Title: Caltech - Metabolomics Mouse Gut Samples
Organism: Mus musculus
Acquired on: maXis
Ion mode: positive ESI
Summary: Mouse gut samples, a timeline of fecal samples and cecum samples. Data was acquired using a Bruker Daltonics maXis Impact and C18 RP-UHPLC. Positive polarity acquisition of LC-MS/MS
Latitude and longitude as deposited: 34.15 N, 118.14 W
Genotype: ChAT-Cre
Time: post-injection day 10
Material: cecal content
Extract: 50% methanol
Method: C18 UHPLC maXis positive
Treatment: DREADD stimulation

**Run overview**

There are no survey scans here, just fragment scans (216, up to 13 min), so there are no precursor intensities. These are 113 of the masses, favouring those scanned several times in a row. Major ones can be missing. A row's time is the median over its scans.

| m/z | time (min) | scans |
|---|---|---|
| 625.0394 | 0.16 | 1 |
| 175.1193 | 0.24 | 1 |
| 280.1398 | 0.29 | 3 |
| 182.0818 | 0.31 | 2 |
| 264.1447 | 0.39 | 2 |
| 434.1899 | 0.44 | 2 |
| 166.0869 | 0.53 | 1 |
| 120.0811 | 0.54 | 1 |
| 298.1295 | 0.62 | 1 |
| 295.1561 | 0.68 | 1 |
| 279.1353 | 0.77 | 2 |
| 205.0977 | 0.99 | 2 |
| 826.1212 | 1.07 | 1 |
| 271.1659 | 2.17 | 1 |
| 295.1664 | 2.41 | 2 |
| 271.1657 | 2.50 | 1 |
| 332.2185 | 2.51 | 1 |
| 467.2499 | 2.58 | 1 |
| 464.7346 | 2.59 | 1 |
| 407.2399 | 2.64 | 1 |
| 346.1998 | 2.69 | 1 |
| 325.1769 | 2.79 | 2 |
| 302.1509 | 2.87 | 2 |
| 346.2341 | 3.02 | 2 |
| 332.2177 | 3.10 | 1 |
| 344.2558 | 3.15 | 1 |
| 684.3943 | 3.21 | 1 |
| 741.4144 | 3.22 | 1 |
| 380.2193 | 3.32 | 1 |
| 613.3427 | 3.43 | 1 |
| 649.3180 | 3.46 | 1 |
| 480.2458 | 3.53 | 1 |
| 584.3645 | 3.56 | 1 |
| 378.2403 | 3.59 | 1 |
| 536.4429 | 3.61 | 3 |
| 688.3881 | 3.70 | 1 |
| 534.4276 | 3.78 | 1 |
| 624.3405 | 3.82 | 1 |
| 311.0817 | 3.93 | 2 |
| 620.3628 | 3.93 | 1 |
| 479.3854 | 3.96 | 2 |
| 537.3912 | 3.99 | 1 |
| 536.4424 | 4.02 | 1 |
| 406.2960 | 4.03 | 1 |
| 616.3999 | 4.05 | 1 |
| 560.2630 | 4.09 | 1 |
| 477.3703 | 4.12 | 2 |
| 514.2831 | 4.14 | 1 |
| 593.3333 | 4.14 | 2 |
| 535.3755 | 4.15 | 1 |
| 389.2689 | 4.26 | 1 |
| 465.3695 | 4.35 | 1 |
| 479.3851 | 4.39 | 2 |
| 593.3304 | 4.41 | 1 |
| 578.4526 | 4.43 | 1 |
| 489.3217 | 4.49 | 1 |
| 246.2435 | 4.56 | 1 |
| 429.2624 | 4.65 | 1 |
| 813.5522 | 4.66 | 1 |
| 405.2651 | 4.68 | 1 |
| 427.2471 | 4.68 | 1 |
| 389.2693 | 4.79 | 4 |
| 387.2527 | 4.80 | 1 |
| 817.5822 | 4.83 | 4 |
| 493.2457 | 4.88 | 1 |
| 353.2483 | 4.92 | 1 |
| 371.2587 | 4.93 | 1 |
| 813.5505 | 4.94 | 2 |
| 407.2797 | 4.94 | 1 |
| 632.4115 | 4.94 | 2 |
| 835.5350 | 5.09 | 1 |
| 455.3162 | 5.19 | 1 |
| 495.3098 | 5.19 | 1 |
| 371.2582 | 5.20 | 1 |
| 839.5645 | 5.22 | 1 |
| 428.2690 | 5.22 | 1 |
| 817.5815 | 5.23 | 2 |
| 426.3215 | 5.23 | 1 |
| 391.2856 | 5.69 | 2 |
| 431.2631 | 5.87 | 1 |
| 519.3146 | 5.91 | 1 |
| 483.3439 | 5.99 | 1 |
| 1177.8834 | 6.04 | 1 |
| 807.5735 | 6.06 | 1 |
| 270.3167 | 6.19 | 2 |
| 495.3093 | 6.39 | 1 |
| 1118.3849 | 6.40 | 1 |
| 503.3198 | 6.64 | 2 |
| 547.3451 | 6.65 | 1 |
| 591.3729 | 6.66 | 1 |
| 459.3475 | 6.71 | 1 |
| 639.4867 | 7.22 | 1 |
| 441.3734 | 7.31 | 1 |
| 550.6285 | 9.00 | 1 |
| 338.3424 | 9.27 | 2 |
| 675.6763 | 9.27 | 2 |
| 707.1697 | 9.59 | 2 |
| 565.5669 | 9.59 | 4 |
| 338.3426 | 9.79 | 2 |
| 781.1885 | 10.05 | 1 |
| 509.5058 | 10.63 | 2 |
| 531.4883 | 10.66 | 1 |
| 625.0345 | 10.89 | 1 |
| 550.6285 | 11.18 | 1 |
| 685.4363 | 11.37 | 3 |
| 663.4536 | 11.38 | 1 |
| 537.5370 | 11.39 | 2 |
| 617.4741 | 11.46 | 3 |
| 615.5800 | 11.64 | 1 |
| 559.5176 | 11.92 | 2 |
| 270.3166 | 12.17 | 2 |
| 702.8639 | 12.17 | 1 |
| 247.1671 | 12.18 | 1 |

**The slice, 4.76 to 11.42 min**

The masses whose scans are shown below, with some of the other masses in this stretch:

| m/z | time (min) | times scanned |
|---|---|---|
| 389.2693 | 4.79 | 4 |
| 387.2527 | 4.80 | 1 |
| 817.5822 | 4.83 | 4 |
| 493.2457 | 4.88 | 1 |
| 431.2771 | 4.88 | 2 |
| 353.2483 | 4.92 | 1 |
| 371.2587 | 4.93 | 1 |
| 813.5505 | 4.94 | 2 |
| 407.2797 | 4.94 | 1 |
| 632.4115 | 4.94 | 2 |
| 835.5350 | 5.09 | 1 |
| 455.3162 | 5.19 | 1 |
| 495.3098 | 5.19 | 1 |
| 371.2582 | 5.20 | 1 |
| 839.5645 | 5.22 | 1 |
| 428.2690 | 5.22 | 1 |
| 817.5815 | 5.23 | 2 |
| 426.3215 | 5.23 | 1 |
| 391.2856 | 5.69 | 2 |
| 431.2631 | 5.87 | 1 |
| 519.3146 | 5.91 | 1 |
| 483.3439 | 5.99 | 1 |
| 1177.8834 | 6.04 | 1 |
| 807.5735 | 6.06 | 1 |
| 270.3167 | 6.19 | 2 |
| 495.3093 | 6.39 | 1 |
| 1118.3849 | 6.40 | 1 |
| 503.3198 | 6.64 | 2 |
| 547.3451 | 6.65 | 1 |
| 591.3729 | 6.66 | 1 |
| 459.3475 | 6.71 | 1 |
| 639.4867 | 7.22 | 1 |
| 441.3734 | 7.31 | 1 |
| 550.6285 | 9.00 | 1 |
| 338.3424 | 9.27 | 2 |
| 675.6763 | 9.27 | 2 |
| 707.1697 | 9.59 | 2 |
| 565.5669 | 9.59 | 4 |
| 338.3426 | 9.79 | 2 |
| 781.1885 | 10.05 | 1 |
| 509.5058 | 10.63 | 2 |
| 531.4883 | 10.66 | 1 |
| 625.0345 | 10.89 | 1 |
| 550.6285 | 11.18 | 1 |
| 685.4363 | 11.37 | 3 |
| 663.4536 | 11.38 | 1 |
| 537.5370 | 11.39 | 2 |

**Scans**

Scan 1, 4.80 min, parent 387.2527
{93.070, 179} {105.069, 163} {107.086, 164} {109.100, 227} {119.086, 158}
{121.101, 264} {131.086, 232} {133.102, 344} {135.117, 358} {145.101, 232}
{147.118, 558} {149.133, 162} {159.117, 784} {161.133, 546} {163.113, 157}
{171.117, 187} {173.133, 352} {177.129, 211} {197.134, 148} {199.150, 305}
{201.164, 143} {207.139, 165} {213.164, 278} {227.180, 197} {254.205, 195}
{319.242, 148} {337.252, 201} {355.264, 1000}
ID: Ion formula C24H35O4+; adduct and structure open. Estimated probability 0.99. Class: Steroids and steroid derivatives.
Peaks: m/z 93.070 C7H9+; m/z 105.069 C8H9+; m/z 107.086 C8H11+; m/z 119.086 C9H11+; m/z 121.101 C9H13+; m/z 131.086 C10H11+; m/z 133.102 C10H13+; m/z 135.117 C10H15+; m/z 145.101 C11H13+; m/z 147.118 C11H15+; m/z 149.133 C11H17+; m/z 159.117 C12H15+; m/z 161.133 C12H17+; m/z 171.117 C13H15+; m/z 173.133 C13H17+; m/z 177.129 C12H17O+; m/z 197.134 C15H17+ (C9H18O4 lost); m/z 201.164 C15H21+ (C9H14O4 lost); m/z 207.139 C13H19O2+ (C11H16O2 lost); m/z 213.164 C16H21+ (C8H14O4 lost); m/z 227.180 C17H23+ (C7H12O4 lost); m/z 254.205 C19H26+•

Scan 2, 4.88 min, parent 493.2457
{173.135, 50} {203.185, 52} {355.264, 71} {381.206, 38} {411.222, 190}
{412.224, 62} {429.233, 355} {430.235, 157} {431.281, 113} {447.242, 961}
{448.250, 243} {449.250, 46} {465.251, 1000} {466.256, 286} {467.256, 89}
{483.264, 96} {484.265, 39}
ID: Neutral losses: CO to 465.251, CH2O2 to 447.242. Formula: undetermined. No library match.

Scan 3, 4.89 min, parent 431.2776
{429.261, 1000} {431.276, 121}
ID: Tentative composition C24H40NaO5+.

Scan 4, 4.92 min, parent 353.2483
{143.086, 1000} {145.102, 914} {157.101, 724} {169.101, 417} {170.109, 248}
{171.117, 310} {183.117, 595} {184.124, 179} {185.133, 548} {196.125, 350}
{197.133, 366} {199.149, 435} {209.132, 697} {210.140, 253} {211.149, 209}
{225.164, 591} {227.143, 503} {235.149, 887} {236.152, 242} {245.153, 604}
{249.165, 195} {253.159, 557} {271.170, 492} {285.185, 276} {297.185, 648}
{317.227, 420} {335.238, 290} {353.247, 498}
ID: Ion formula C24H33O2+; adduct and structure open. Estimated probability 1.00. Class: Steroids and steroid derivatives. May be an in-source fragment.
Peaks: m/z 143.086 C11H11+; m/z 145.102 C11H13+; m/z 157.101 C12H13+ (C12H20O2 lost); m/z 169.101 C13H13+ (C11H20O2 lost); m/z 170.109 C13H14+•; m/z 171.117 C13H15+ (C11H18O2 lost); m/z 183.117 C14H15+ (C10H18O2 lost); m/z 184.124 C14H16+•; m/z 185.133 C14H17+ (C10H16O2 lost); m/z 196.125 C15H16+•; m/z 197.133 C15H17+ (C9H16O2 lost); m/z 199.149 C15H19+ (C9H14O2 lost); m/z 209.132 C16H17+ (C8H16O2 lost); m/z 210.140 C16H18+•; m/z 211.149 C16H19+ (C8H14O2 lost); m/z 225.164 C17H21+ (C7H12O2 lost); m/z 227.143 C16H19O+ (C8H14O lost); m/z 235.149 C18H19+ (C6H14O2 lost); m/z 245.153 C16H21O2+ (C8H12 lost); m/z 249.165 C19H21+ (C5H12O2 lost); m/z 253.159 C18H21O+ (C6H12O lost); m/z 271.170 C18H23O2+ (C6H10 lost); m/z 285.185 C19H25O2+ (C5H8 lost); m/z 297.185 C20H25O2+ (C4H8 lost); m/z 317.227 C24H29+ (2 H2O lost); m/z 335.238 C24H31O+ (H2O lost); m/z 353.247 C24H33O2+ (precursor)

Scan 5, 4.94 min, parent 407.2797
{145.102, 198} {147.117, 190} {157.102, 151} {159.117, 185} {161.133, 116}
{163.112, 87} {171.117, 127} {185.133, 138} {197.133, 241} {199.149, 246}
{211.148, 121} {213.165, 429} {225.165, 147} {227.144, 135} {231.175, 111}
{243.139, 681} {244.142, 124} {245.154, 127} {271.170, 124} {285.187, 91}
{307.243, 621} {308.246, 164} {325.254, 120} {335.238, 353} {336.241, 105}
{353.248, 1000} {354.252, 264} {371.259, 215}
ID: 3-alpha-7-beta-12-keto, C24H38O5, [M+H]+, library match (level 2). SMILES CC12C(=O)CC3C(C(O)CC4CC(O)CCC43C)C1CCC2C(C)CCC(=O)O. Belongs to Lipids and lipid-like molecules > Steroids and steroid derivatives.
Peaks: m/z 145.102 C11H13+; m/z 147.117 C11H15+; m/z 157.102 C12H13+; m/z 159.117 C12H15+; m/z 161.133 C12H17+; m/z 163.112 C11H15O+; m/z 171.117 C13H15+; m/z 185.133 C14H17+; m/z 197.133 C15H17+; m/z 199.149 C15H19+; m/z 211.148 C16H19+; m/z 213.165 C16H21+ (C8H18O5 lost); m/z 231.175 C16H23O+ (C8H16O4 lost); m/z 245.154 C16H21O2+ (C8H18O3 lost); m/z 307.243 C23H31+; m/z 325.254 C23H33O+; m/z 335.238 C24H31O+; m/z 353.248 C24H33O2+ (3 H2O lost); m/z 371.259 C24H35O3+ (2 H2O lost)

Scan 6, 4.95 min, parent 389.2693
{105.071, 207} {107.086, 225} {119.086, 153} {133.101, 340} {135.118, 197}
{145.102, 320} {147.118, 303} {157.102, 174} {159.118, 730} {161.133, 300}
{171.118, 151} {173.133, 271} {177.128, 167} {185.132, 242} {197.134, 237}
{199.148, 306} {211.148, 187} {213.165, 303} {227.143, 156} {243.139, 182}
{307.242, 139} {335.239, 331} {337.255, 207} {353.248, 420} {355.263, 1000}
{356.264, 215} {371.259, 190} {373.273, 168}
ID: Ion formula C24H37O4+; adduct and structure open. Estimated probability 1.00. Class: Steroids and steroid derivatives.
Peaks: m/z 105.071 C8H9+; m/z 107.086 C8H11+; m/z 119.086 C9H11+; m/z 133.101 C10H13+; m/z 135.118 C10H15+; m/z 145.102 C11H13+; m/z 147.118 C11H15+; m/z 157.102 C12H13+; m/z 159.118 C12H15+; m/z 161.133 C12H17+; m/z 171.118 C13H15+; m/z 173.133 C13H17+; m/z 177.128 C12H17O+; m/z 185.132 C14H17+; m/z 197.134 C15H17+ (C9H20O4 lost); m/z 199.148 C15H19+ (C9H18O4 lost); m/z 211.148 C16H19+ (C8H18O4 lost); m/z 213.165 C16H21+ (C8H16O4 lost); m/z 227.143 C16H19O+ (C8H18O3 lost); m/z 243.139 C16H19O2+ (C8H18O2 lost); m/z 307.242 C23H31+; m/z 335.239 C24H31O+ (3 H2O lost); m/z 353.248 C24H33O2+ (2 H2O lost); m/z 371.259 C24H35O3+ (H2O lost)

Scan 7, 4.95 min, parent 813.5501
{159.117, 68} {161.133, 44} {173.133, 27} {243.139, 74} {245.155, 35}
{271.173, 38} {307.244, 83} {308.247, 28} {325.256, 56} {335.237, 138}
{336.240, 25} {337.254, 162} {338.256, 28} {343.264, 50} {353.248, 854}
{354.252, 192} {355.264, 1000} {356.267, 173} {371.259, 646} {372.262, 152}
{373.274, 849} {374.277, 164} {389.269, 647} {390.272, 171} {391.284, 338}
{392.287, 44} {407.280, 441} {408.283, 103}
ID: Elutes with scan 5, and together they fit one molecule, C24H38O5, as [M+H]+ there and [2M+H]+ here. So this ion is probably C48H77O10+.
Peaks: m/z 159.117 C12H15+; m/z 161.133 C12H17+; m/z 243.139 C16H19O2+; m/z 307.244 C23H31+; m/z 335.237 C24H31O+; m/z 337.254 C24H33O+; m/z 343.264 C23H35O2+; m/z 353.248 C24H33O2+; m/z 355.264 C24H35O2+; m/z 371.259 C24H35O3+; m/z 373.274 C24H37O3+; m/z 389.269 C24H37O4+; m/z 391.284 C24H39O4+; m/z 407.280 C24H39O5+

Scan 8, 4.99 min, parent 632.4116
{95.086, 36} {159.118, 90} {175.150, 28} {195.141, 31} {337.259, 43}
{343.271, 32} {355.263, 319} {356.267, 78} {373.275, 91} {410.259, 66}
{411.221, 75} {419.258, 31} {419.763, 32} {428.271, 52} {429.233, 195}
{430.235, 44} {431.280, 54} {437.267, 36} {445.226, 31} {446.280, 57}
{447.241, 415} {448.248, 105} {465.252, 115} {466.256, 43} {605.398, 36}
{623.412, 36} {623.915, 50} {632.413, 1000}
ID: Low-mass fragments fit 159.118 C12H15+, 95.086 C7H11+. Formula: undetermined. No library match.

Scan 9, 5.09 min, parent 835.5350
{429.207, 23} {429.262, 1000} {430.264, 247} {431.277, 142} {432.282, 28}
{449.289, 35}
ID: Tentative composition C48H76NaO10+. Estimated probability 0.85. Class: Steroids and steroid derivatives.

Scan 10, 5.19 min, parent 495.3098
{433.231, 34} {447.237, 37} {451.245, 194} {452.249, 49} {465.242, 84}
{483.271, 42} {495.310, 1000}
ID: Ion formula C29H44NaO5+; adduct and structure open. Another ion of the same compound would help confirm this.

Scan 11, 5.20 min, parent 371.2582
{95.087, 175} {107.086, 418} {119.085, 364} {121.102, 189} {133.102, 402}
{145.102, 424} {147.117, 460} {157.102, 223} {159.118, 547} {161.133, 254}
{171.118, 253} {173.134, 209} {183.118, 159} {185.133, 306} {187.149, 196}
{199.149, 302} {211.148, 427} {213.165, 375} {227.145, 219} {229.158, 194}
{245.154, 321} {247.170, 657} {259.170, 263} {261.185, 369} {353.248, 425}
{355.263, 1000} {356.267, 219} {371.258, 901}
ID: Ion formula C24H35O3+; adduct and structure open. Estimated probability 1.00. Class: Steroids and steroid derivatives.
Peaks: m/z 95.087 C7H11+; m/z 107.086 C8H11+; m/z 119.085 C9H11+; m/z 121.102 C9H13+; m/z 133.102 C10H13+; m/z 145.102 C11H13+; m/z 147.117 C11H15+; m/z 157.102 C12H13+; m/z 159.118 C12H15+; m/z 161.133 C12H17+; m/z 171.118 C13H15+; m/z 173.134 C13H17+ (C11H18O3 lost); m/z 183.118 C14H15+ (C10H20O3 lost); m/z 185.133 C14H17+ (C10H18O3 lost); m/z 187.149 C14H19+ (C10H16O3 lost); m/z 199.149 C15H19+ (C9H16O3 lost); m/z 211.148 C16H19+ (C8H16O3 lost); m/z 213.165 C16H21+ (C8H14O3 lost); m/z 227.145 C16H19O+ (C8H16O2 lost); m/z 245.154 C16H21O2+ (C8H14O lost); m/z 247.170 C16H23O2+ (C8H12O lost); m/z 259.170 C17H23O2+ (C7H12O lost); m/z 261.185 C17H25O2+ (C7H10O lost); m/z 353.248 C24H33O2+ (H2O lost); m/z 371.258 C24H35O3+ (precursor)

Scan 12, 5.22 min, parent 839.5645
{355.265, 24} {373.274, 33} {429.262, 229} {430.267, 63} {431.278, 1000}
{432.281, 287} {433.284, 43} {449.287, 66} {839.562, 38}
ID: Ion formula C48H80NaO10+; adduct and structure open. Estimated probability 1.00.
Peaks: m/z 431.278 C24H40NaO5+; m/z 839.562 C48H80NaO10+ (precursor)

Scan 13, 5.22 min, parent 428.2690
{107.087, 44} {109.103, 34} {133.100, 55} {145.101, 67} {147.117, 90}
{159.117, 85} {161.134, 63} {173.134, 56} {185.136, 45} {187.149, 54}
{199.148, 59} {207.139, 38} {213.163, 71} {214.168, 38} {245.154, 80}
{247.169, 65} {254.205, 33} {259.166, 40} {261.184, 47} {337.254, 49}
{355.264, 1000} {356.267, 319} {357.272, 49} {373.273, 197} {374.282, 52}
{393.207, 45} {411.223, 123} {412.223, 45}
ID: Low-mass fragments fit 173.134 C13H17+, 159.117 C12H15+, 147.117 C11H15+, 145.101 C11H13+. Formula: undetermined. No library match.

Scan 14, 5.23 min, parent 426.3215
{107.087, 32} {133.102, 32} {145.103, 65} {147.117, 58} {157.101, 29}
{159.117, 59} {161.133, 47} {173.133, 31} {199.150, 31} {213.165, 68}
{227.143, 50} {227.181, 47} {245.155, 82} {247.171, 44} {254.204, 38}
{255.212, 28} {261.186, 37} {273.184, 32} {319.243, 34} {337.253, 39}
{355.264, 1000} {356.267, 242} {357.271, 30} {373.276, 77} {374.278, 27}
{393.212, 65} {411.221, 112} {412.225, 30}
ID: C24H40O5, [M+NH4]+: cholic acid or an isomer (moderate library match). CC(CCC(=O)O)C1CCC2C3C(O)CC4CC(O)CCC4(C)C3CC(O)C12C. Compound class: Steroids and steroid derivatives.
Peaks: m/z 107.087 C8H11+; m/z 133.102 C10H13+; m/z 145.103 C11H13+; m/z 147.117 C11H15+; m/z 159.117 C12H15+; m/z 161.133 C12H17+; m/z 173.133 C13H17+; m/z 213.165 C16H21+; m/z 227.143 C16H19O+; m/z 227.181 C17H23+; m/z 337.253 C24H33O+; m/z 355.264 C24H35O2+; m/z 373.276 C24H37O3+ (2 H2O + NH3 lost)

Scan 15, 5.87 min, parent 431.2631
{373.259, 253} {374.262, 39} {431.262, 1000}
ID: Likely formula C20H40O8 ([M+Na]+, ion C20H40NaO8+). Estimated probability 0.94. Class: Carboxylic acids and derivatives.
Possible structures for C20H40O8 [M+Na]+ (probability): 0.46 CCCCCCCCOCCOCCOCCOCCOCCOCC(=O)O; 0.54 none of these

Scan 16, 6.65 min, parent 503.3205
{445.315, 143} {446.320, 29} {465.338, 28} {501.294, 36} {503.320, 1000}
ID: Likely formula C24H48O9 ([M+Na]+, ion C24H48NaO9+). A better scan would help confirm this. Estimated probability 0.74.
Possible structures for C24H48O9 [M+Na]+ (probability): 0.33 CCCCCCCCCCOCCOCCOCCOCCOCCOCCOCC(=O)O; 0.67 none of these

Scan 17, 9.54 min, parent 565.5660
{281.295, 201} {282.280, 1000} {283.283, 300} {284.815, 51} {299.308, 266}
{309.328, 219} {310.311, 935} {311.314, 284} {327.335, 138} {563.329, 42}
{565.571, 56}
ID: Likely N-[2-(hexadecanoylamino)ethyl]octadecanamide, CCCCCCCCCCCCCCCCCC(=O)NCCNC(=O)CCCCCCCCCCCCCCC or a close isomer (C36H72N2O2, [M+H]+). Estimated probability 0.73. Class: Fatty Acyls.
Peaks: m/z 281.295 C18H37N2+; m/z 282.280 C18H36NO+; m/z 299.308 C18H39N2O+; m/z 309.328 C20H41N2+; m/z 310.311 C20H40NO+; m/z 565.571 C36H73N2O2+ (precursor)

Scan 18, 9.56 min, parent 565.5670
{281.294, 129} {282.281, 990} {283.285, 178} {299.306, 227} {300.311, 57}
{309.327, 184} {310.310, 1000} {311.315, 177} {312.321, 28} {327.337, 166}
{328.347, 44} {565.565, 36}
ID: Likely N-[2-(hexadecanoylamino)ethyl]octadecanamide, CCCCCCCCCCCCCCCCCC(=O)NCCNC(=O)CCCCCCCCCCCCCCC or a close isomer (C36H72N2O2, [M+H]+). Estimated probability 0.73. Class: Fatty Acyls.
Peaks: m/z 282.281 C18H36NO+; m/z 299.306 C18H39N2O+; m/z 309.327 C20H41N2+; m/z 310.310 C20H40NO+; m/z 327.337 C20H43N2O+; m/z 565.565 C36H73N2O2+ (precursor)

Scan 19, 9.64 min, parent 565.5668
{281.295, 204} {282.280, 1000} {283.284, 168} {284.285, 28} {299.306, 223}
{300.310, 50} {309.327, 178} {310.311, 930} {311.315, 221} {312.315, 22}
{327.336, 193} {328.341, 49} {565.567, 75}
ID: Likely N-[2-(hexadecanoylamino)ethyl]octadecanamide, CCCCCCCCCCCCCCCCCC(=O)NCCNC(=O)CCCCCCCCCCCCCCC or a close isomer (C36H72N2O2, [M+H]+). Estimated probability 0.73. Class: Fatty Acyls.
Peaks: m/z 281.295 C18H37N2+; m/z 282.280 C18H36NO+; m/z 299.306 C18H39N2O+; m/z 309.327 C20H41N2+; m/z 310.311 C20H40NO+; m/z 327.336 C20H43N2O+; m/z 565.567 C36H73N2O2+ (precursor)

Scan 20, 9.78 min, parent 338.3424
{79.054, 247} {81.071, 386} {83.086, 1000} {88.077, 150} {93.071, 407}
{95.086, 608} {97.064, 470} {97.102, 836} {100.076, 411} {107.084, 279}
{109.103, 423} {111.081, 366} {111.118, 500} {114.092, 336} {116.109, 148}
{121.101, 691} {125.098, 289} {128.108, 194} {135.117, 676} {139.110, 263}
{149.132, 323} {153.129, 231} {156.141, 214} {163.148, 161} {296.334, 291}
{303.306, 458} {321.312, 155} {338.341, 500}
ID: Likely formula C22H43NO ([M+H]+, ion C22H44NO+). Estimated probability 0.95. Class: Fatty Acyls.
Peaks: m/z 79.054 C6H7+; m/z 83.086 C6H11+; m/z 93.071 C7H9+; m/z 95.086 C7H11+; m/z 97.064 C6H9O+; m/z 97.102 C7H13+; m/z 100.076 C5H10NO+; m/z 111.081 C7H11O+; m/z 111.118 C8H15+; m/z 114.092 C6H12NO+; m/z 121.101 C9H13+; m/z 125.098 C8H13O+; m/z 128.108 C7H14NO+; m/z 135.117 C10H15+; m/z 149.132 C11H17+; m/z 153.129 C10H17O+ (C12H27N lost); m/z 163.148 C12H19+; m/z 303.306 C22H39+ (H2O + NH3 lost); m/z 338.341 C22H44NO+ (precursor)

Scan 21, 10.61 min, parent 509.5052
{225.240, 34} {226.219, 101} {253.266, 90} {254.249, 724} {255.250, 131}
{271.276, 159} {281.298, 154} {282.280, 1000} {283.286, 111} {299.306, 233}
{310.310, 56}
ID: [M+H]+ of C32H64N2O2; a weak lead is N-[2-(tetradecanoylamino)ethyl]hexadecanamide, CCCCCCCCCCCCCCCC(=O)NCCNC(=O)CCCCCCCCCCCCC or something close to it. Estimated probability 0.50.
Peaks: m/z 254.249 C16H32NO+; m/z 271.276 C16H35N2O+; m/z 282.280 C18H36NO+; m/z 299.306 C18H39N2O+; m/z 310.310 C20H40NO+ (C12H25NO lost)

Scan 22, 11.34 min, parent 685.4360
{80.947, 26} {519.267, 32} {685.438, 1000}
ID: Ion formula C42H63NaO4P+; adduct and structure open. Another ion of the same compound would help confirm this.

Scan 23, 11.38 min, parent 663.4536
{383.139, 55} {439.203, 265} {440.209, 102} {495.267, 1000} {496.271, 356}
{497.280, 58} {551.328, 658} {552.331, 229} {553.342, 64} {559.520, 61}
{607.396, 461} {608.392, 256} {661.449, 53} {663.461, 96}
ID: [M+H]+ of Tris(2,4-di-tert-butylphenyl)phosphate (C42H63O4P); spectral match. c1c(C(C)(C)C)ccc(OP(=O)(Oc2ccc(C(C)(C)C)cc2C(C)(C)C)Oc2ccc(C(C)(C)C)cc2C(C)(C)C)c1C(C)(C)C.
Peaks: m/z 439.203 C26H32O4P+; m/z 495.267 C30H40O4P+ (C12H24 lost); m/z 551.328 C34H48O4P+ (C8H16 lost); m/z 607.396 C38H56O4P+ (C4H8 lost); m/z 663.461 C42H64O4P+ (precursor)

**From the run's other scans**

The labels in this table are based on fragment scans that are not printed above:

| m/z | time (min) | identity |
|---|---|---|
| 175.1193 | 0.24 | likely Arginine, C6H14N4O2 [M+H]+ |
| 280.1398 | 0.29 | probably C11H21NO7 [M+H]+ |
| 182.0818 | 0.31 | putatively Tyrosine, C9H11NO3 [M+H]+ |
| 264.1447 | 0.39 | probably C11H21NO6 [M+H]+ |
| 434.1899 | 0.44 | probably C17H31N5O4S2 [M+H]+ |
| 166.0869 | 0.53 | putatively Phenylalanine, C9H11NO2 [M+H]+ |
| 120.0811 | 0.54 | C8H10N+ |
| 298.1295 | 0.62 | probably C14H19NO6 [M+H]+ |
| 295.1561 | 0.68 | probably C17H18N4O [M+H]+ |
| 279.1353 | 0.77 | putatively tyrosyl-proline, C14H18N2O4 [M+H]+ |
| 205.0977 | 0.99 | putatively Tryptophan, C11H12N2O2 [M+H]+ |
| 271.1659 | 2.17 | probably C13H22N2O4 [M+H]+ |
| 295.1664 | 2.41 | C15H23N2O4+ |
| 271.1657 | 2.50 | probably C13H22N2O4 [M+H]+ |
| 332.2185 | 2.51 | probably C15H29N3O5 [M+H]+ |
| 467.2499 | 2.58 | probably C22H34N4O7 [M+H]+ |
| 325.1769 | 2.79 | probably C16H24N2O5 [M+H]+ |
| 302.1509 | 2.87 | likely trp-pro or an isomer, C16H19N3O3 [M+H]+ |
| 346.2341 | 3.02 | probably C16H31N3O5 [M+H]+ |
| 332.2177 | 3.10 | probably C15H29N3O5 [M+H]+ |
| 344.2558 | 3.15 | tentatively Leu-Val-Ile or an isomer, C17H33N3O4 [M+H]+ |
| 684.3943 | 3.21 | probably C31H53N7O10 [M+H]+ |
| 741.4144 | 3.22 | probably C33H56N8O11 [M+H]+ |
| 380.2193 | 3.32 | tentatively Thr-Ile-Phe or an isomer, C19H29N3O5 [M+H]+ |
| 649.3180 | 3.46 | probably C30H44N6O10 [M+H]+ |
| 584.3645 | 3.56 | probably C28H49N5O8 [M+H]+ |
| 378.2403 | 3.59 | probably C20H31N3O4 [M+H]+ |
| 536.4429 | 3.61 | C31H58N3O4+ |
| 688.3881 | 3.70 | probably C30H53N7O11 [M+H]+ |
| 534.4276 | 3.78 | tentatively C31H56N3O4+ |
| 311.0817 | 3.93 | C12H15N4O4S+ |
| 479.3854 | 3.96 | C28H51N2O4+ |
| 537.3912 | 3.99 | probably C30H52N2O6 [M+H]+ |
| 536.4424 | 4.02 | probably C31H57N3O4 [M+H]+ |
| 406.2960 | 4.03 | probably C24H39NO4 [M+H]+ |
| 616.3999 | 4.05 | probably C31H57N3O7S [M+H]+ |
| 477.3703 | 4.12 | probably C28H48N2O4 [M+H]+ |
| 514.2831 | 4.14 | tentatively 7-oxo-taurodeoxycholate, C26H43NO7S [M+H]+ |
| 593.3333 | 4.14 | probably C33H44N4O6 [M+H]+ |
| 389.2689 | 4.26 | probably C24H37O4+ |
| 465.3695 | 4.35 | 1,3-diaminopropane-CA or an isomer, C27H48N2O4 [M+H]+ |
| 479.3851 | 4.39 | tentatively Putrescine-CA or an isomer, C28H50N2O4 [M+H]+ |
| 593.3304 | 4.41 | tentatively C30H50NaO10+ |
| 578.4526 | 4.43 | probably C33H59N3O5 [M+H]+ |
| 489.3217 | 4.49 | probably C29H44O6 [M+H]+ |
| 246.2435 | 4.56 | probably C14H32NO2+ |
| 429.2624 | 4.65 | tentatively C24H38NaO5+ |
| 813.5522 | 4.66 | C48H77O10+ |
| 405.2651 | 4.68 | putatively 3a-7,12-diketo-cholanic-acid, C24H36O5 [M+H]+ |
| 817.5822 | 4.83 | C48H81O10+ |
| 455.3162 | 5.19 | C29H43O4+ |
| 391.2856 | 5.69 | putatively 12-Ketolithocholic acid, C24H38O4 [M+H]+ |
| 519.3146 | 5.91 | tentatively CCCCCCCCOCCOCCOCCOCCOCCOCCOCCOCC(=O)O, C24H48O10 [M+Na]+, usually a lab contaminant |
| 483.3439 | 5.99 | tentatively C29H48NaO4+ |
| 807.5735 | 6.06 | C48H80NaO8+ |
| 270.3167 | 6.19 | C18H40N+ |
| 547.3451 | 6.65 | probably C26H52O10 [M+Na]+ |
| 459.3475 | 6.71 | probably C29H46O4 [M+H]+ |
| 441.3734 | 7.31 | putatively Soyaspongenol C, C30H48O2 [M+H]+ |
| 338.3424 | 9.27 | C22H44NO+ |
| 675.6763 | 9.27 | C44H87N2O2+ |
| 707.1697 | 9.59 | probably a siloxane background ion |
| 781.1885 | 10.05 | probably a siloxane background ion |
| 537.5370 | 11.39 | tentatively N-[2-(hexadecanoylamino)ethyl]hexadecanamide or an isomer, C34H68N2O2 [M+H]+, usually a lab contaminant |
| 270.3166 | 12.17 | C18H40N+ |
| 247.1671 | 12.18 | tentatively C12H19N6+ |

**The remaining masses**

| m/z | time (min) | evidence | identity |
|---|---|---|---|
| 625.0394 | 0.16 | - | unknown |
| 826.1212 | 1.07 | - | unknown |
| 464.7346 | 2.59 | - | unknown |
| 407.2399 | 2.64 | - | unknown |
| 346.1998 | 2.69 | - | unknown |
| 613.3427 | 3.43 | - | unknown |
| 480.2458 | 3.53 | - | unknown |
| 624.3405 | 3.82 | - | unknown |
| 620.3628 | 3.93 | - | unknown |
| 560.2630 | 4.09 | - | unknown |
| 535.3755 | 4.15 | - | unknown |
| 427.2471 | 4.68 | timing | probably [M+Na]+ of the molecule that gives 405.2651 (putatively 3a-7,12-diketo-cholanic-acid) |
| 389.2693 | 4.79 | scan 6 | C24H37O4+ |
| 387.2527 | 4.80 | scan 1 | C24H35O4+ |
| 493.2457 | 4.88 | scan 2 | unknown |
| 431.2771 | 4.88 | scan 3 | tentatively C24H40NaO5+ |
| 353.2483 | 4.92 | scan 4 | C24H33O2+ |
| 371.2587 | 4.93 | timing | probably [M+H-2H2O]+ of the molecule that gives 407.2797 (putatively 3-alpha-7-beta-12-keto) |
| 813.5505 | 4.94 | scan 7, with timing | probably [2M+H]+ of the molecule that gives 407.2797 (putatively 3-alpha-7-beta-12-keto) |
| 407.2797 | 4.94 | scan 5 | putatively 3-alpha-7-beta-12-keto, C24H38O5 [M+H]+ |
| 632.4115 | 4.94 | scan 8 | unknown |
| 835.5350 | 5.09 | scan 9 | tentatively C48H76NaO10+ |
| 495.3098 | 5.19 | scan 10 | probably C29H44NaO5+ |
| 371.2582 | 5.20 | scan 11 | C24H35O3+ |
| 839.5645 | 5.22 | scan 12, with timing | probably [2M+Na]+ of the molecule that gives 426.3215 (tentatively cholic acid or an isomer) |
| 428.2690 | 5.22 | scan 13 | unknown |
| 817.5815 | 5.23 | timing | probably [2M+H]+ of the molecule that gives 426.3215 (tentatively cholic acid or an isomer) |
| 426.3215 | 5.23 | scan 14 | tentatively cholic acid or an isomer, C24H40O5 [M+NH4]+ |
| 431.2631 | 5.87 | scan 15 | probably C20H40O8 [M+Na]+ |
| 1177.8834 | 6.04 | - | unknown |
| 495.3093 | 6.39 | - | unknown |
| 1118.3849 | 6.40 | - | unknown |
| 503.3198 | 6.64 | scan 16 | probably C24H48O9 [M+Na]+ |
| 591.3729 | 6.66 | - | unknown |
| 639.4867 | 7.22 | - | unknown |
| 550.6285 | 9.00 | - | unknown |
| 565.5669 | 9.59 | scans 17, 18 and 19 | likely N-[2-(hexadecanoylamino)ethyl]octadecanamide or an isomer, C36H72N2O2 [M+H]+, usually a lab contaminant |
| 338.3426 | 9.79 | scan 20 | probably C22H43NO [M+H]+ |
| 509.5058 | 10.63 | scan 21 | tentatively N-[2-(tetradecanoylamino)ethyl]hexadecanamide or an isomer, C32H64N2O2 [M+H]+, usually a lab contaminant |
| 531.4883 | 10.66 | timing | probably [M+Na]+ of the molecule that gives 509.5058 (C32H64N2O2), usually a lab contaminant |
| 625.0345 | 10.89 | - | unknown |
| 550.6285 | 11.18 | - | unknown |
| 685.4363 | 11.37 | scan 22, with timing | probably [M+Na]+ of the molecule that gives 663.4536 (putatively Tris(2,4-di-tert-butylphenyl)phosphate), usually a lab contaminant |
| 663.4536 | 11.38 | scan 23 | putatively Tris(2,4-di-tert-butylphenyl)phosphate, C42H63O4P [M+H]+, usually a lab contaminant |
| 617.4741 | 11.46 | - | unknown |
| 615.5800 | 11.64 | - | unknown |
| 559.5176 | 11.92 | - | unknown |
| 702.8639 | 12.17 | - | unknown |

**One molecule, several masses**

- At 4.68 min, 2 masses probably come from one molecule, putatively 3a-7,12-diketo-cholanic-acid (C24H36O5): 405.2651 [M+H]+ and 427.2471 [M+Na]+.
- At 4.94 min, 3 masses probably come from one molecule, putatively 3-alpha-7-beta-12-keto (C24H38O5): 407.2797 [M+H]+, 371.2587 [M+H-2H2O]+ and 813.5505 [2M+H]+.
- At 5.23 min, 3 masses probably come from one molecule, tentatively cholic acid or an isomer (C24H40O5): 426.3215 [M+NH4]+, 817.5815 [2M+H]+ and 839.5645 [2M+Na]+.
- At 10.63 min, 2 masses probably come from one molecule, tentatively N-[2-(tetradecanoylamino)ethyl]hexadecanamide or an isomer (C32H64N2O2), usually a lab contaminant: 509.5058 [M+H]+ and 531.4883 [M+Na]+.
- At 11.38 min, 2 masses probably come from one molecule, putatively Tris(2,4-di-tert-butylphenyl)phosphate (C42H63O4P), usually a lab contaminant: 663.4536 [M+H]+ and 685.4363 [M+Na]+.